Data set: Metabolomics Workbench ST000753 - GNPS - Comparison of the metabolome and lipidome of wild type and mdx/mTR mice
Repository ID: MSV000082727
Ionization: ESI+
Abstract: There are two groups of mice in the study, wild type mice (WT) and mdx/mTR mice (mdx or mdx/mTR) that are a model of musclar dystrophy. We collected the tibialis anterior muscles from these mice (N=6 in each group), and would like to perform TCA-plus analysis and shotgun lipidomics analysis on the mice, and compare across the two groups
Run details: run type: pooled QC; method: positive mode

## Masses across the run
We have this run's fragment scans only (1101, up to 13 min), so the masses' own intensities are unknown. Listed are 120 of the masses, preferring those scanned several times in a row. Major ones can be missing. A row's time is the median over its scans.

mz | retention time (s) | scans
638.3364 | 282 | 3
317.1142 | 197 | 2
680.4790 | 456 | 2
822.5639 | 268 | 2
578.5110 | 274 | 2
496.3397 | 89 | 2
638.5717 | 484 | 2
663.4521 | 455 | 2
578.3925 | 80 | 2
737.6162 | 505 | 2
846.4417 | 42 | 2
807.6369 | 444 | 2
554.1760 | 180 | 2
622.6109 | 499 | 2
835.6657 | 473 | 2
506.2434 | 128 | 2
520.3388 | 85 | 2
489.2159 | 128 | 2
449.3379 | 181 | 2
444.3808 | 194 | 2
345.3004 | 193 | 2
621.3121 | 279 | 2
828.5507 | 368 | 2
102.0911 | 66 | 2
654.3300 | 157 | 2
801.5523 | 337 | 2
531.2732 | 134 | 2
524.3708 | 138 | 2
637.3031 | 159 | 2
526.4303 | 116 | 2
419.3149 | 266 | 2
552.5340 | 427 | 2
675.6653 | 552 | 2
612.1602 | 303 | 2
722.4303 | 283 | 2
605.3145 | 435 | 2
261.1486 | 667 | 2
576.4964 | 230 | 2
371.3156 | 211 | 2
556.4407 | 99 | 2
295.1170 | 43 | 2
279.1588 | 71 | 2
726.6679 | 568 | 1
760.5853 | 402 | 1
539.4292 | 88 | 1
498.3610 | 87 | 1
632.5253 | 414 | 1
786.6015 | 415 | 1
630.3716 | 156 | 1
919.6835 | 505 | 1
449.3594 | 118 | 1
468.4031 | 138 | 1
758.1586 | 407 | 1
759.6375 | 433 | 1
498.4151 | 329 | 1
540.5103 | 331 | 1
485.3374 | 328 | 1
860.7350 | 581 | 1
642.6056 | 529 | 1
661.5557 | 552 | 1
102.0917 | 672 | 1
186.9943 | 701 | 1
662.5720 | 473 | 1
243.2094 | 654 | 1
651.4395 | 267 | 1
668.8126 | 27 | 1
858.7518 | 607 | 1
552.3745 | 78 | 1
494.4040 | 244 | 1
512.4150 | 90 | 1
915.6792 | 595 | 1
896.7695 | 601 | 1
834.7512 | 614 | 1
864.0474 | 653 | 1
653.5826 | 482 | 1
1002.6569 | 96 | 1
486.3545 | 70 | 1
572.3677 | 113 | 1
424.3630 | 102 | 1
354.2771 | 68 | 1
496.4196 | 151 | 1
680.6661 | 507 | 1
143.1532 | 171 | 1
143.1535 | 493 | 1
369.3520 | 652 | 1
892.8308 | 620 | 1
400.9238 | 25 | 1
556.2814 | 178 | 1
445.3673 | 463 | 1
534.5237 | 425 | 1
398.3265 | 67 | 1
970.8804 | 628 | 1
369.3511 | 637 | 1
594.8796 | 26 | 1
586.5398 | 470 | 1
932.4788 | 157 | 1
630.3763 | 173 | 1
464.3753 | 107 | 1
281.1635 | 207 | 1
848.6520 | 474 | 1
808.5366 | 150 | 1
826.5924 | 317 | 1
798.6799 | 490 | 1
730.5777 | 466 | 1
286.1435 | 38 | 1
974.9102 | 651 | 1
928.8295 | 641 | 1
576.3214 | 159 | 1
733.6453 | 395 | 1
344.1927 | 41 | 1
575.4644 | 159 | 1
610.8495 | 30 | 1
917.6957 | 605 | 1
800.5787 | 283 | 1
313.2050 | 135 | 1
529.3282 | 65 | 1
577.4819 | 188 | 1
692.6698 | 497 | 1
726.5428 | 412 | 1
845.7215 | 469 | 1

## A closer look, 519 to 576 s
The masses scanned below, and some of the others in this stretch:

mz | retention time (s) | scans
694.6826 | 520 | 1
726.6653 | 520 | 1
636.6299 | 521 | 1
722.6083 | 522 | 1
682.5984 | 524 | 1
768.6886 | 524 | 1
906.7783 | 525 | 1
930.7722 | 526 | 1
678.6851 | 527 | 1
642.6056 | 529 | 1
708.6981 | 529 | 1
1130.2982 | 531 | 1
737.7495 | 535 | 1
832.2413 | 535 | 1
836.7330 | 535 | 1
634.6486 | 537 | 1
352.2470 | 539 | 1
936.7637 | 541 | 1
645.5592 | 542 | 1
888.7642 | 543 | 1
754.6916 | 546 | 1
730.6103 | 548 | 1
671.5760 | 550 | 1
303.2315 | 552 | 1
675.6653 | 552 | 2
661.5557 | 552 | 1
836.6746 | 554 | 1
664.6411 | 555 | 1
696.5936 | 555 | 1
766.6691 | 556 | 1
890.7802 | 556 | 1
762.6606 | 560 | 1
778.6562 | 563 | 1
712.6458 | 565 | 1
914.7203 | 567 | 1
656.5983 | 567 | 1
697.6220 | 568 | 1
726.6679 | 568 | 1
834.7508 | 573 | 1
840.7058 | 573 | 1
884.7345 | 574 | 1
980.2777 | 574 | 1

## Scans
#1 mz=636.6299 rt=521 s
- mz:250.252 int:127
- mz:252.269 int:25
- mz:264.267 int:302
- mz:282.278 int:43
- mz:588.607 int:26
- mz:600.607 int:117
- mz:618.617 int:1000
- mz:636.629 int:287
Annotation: ceramide; Cer 41:1;O2; C41H81NO3; [M+H]+.
Assigned peaks: m/z 636.629 C41H82NO3+ precursor; m/z 618.617 C41H80NO2+ (H2O lost); m/z 600.607 C41H78NO+ (2 H2O lost); m/z 282.278 C18H36NO+; m/z 264.267 C18H34N+; m/z 250.252 C17H32N+

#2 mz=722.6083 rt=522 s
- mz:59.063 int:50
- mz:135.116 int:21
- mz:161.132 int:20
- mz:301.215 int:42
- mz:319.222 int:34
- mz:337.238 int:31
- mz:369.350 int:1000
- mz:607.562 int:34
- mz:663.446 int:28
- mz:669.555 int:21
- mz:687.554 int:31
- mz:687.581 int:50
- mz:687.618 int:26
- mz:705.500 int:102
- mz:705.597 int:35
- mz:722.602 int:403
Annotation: Probably CE 20:4;O2, C47H76O4, as [M+NH4]+. Confidence 0.88.
Assigned peaks: m/z 722.602 C47H80NO4+ precursor; m/z 369.350 C27H45+; m/z 301.215 C20H29O2+

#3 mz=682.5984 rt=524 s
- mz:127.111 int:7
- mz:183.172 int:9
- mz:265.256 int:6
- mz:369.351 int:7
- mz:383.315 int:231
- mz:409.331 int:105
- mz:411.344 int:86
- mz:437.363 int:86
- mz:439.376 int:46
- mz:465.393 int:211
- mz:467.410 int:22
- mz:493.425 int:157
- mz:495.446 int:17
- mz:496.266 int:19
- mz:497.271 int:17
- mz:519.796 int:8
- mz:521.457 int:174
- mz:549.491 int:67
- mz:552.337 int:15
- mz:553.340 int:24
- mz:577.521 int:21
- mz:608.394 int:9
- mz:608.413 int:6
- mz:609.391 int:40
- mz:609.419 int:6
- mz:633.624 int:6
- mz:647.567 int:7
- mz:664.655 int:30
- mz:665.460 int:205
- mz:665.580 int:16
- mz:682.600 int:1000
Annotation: Ion formula C41H80NO6+; adduct and structure open. Confidence 0.99.
Assigned peaks: m/z 682.600 C41H80NO6+ precursor; m/z 521.457 C33H61O4+; m/z 493.425 C31H57O4+; m/z 467.410 C29H55O4+; m/z 465.393 C29H53O4+; m/z 439.376 C27H51O4+; m/z 437.363 C27H49O4+; m/z 411.344 C25H47O4+; m/z 409.331 C25H45O4+; m/z 383.315 C23H43O4+

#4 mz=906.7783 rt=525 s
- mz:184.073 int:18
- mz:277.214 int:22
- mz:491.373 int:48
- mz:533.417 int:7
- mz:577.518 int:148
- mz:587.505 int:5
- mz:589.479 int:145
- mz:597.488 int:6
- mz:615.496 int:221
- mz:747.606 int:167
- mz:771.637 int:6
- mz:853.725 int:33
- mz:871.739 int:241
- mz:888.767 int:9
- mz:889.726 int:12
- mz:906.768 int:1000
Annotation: Best ion formula, uncertain: C55H104NO8+.
Assigned peaks: m/z 906.768 C55H104NO8+ precursor; m/z 871.739 C55H99O7+ (H2O + NH3 lost); m/z 853.725 C55H97O6+ (2 H2O + NH3 lost); m/z 589.479 C37H65O5+; m/z 577.518 C37H69O4+; m/z 491.373 C30H51O5+

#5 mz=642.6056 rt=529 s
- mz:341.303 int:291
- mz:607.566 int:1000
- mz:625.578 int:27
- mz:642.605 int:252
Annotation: Level 3: DG 18:0_18:0 | C39H76O5 | [M+NH4]+.
Assigned peaks: m/z 642.605 C39H80NO5+ precursor; m/z 607.566 C39H75O4+ (H2O + NH3 lost); m/z 341.303 C21H41O3+

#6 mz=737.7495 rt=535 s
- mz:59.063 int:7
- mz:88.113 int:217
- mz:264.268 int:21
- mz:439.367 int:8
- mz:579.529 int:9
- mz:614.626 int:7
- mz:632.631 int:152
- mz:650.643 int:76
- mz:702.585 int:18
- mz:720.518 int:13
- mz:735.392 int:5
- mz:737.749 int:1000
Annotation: Small ions: 88.113 C5H14N+. Candidate ion formulas, none certain: C47H97N2O3+, score 0.21.

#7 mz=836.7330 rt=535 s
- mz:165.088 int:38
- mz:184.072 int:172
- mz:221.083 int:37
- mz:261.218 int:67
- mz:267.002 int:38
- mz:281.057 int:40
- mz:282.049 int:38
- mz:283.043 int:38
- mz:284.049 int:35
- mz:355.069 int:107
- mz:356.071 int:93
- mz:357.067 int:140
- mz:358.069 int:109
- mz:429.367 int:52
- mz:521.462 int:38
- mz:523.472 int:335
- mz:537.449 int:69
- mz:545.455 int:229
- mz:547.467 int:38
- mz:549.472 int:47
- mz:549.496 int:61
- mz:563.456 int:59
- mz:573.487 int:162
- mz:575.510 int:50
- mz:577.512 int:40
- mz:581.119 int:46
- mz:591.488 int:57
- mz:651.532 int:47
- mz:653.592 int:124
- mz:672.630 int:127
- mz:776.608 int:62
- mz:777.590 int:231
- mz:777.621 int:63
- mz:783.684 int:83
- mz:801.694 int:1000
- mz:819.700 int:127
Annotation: Best ion formula, uncertain: C51H98NO7+.
Assigned peaks: m/z 801.694 C51H93O6+ (H2O + NH3 lost); m/z 783.684 C51H91O5+ (2 H2O + NH3 lost); m/z 672.630 C44H82NO3+; m/z 549.472 C31H65O7+; m/z 537.449 C33H61O5+; m/z 523.472 C33H63O4+

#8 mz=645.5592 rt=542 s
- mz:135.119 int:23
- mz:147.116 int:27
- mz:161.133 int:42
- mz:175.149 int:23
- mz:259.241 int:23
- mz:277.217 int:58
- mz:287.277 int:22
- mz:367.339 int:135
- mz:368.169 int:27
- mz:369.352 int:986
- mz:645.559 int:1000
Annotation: Tentatively the lipid CE 18:4 (C45H72O2, [M+H]+). Confidence 0.60.
Assigned peaks: m/z 645.559 C45H73O2+ precursor; m/z 369.352 C27H45+; m/z 277.217 C18H29O2+; m/z 161.133 C12H17+

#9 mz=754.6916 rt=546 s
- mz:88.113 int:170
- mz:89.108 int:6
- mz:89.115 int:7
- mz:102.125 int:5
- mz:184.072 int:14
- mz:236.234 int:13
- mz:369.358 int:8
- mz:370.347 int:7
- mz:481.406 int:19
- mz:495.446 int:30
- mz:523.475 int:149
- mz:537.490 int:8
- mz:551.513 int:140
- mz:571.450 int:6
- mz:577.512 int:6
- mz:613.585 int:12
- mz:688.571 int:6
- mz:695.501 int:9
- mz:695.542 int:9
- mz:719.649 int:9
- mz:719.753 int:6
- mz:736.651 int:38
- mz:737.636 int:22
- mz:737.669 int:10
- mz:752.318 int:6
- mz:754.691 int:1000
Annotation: Ion formula C46H92NO6+; adduct and structure open. This scan alone may not settle the call. Confidence 0.95.
Assigned peaks: m/z 754.691 C46H92NO6+ precursor; m/z 737.669 C46H89O6+ (NH3 lost); m/z 537.490 C34H65O4+; m/z 523.475 C33H63O4+

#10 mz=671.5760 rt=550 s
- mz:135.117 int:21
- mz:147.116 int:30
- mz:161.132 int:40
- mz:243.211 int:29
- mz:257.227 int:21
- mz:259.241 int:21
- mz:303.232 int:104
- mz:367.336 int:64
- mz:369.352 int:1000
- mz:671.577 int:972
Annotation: Probably CE 20:5, C47H74O2, as [M+H]+. Confidence 0.75.
Assigned peaks: m/z 671.577 C47H75O2+ precursor; m/z 369.352 C27H45+; m/z 367.336 C27H43+; m/z 303.232 C20H31O2+

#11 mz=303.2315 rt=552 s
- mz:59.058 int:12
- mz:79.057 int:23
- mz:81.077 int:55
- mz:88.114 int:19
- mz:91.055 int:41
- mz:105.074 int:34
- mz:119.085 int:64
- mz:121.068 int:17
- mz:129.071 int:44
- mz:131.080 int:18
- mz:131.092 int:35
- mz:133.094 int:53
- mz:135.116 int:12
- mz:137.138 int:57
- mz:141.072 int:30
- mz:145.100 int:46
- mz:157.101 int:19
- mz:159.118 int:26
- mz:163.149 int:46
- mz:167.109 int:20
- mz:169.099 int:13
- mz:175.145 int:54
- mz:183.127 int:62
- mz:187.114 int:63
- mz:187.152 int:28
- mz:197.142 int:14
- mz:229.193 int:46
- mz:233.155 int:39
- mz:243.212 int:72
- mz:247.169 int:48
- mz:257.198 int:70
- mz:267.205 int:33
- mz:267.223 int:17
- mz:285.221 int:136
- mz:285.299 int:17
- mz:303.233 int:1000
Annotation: Ion formula C20H31O2+; adduct and structure open.

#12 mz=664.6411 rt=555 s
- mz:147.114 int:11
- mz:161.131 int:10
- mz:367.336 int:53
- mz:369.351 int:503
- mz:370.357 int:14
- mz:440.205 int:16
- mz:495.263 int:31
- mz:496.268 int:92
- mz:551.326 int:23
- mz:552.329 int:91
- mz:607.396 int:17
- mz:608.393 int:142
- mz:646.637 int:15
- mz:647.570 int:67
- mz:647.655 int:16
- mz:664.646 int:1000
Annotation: Candidate ion formulas, none certain: C46H82NO+, score 0.17.

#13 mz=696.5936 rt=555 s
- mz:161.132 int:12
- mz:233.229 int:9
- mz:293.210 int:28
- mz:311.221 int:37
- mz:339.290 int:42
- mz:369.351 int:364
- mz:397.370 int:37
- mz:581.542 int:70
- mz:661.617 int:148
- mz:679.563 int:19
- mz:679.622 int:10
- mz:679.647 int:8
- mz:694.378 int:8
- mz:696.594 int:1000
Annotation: C45H78NO4+; most likely C45H74O4 as [M+NH4]+. No structure assigned. Confidence 0.81. Likely class: Steroids and steroid derivatives.
Assigned peaks: m/z 696.594 C45H78NO4+ precursor; m/z 679.563 C45H75O4+ (NH3 lost); m/z 397.370 C28H47N+•; m/z 369.351 C27H45+; m/z 339.290 C21H39O3+; m/z 311.221 C18H31O4+; m/z 293.210 C18H29O3+

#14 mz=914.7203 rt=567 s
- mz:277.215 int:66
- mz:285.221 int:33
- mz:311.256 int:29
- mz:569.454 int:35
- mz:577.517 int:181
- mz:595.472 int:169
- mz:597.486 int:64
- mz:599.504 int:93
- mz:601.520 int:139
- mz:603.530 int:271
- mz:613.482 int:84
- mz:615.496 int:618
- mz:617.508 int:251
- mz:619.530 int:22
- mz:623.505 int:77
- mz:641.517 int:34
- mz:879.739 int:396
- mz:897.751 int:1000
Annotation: Best ion formula, uncertain: C59H96NO6+.

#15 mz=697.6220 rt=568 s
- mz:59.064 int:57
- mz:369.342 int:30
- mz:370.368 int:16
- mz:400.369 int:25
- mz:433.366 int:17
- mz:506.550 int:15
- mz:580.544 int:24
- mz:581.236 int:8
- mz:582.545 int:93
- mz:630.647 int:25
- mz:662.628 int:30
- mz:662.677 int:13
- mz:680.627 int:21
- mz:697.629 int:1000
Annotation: Best ion formula, uncertain: C45H81N2O3+. This ion alone may not settle the call. Confidence 0.78.
Assigned peaks: m/z 697.629 C45H81N2O3+ precursor; m/z 582.545 C39H70N2O+•; m/z 580.544 C40H70NO+; m/z 433.366 C28H49O3+; m/z 400.369 C28H48O+•; m/z 370.368 C23H48NO2+

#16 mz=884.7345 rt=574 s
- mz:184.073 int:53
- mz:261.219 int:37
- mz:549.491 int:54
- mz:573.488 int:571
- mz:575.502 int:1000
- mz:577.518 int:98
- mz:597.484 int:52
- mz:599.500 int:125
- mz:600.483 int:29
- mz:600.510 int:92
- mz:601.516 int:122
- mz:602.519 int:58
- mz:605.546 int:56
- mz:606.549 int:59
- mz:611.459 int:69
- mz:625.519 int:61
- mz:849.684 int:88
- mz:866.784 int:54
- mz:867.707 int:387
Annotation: Best ion formula, uncertain: C55H98NO7+.
Assigned peaks: m/z 867.707 C55H95O7+ (NH3 lost); m/z 625.519 C41H69O4+; m/z 605.546 C39H73O4+; m/z 601.516 C39H69O4+; m/z 599.500 C39H67O4+; m/z 597.484 C39H65O4+; m/z 577.518 C37H69O4+; m/z 575.502 C37H67O4+; m/z 573.488 C37H65O4+

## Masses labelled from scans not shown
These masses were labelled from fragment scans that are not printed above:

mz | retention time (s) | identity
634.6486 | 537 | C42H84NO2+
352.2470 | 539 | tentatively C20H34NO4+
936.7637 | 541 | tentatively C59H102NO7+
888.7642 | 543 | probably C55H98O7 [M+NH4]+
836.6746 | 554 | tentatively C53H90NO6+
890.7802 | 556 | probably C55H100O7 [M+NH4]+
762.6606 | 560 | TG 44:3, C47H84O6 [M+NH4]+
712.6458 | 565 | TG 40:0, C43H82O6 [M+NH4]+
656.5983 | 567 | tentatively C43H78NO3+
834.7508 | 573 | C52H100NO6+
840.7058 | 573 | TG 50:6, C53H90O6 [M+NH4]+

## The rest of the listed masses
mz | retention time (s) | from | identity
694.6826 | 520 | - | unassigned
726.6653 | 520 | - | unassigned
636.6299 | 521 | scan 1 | Cer 41:1;O2, C41H81NO3 [M+H]+
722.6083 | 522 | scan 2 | likely CE 20:4;O2, C47H76O4 [M+NH4]+
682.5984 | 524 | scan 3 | C41H80NO6+
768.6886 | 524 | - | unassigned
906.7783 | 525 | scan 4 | tentatively C55H104NO8+
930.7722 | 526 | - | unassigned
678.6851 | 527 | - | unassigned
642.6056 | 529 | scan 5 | DG 18:0_18:0, C39H76O5 [M+NH4]+
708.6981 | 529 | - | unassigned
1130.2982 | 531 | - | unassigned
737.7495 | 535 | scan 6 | unassigned
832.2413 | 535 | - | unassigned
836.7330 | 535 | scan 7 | tentatively C51H98NO7+
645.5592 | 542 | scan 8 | tentatively CE 18:4, C45H72O2 [M+H]+
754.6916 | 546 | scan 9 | probably C46H92NO6+
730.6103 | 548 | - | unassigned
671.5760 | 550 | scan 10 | likely CE 20:5, C47H74O2 [M+H]+
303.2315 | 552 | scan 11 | probably C20H31O2+
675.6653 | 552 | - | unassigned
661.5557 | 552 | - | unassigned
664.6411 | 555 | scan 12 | unassigned
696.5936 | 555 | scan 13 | probably C45H74O4 [M+NH4]+
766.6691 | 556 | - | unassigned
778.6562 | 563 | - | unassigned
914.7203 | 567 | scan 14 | tentatively C59H96NO6+
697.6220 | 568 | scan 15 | tentatively C45H81N2O3+
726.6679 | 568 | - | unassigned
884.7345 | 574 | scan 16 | tentatively C55H98NO7+
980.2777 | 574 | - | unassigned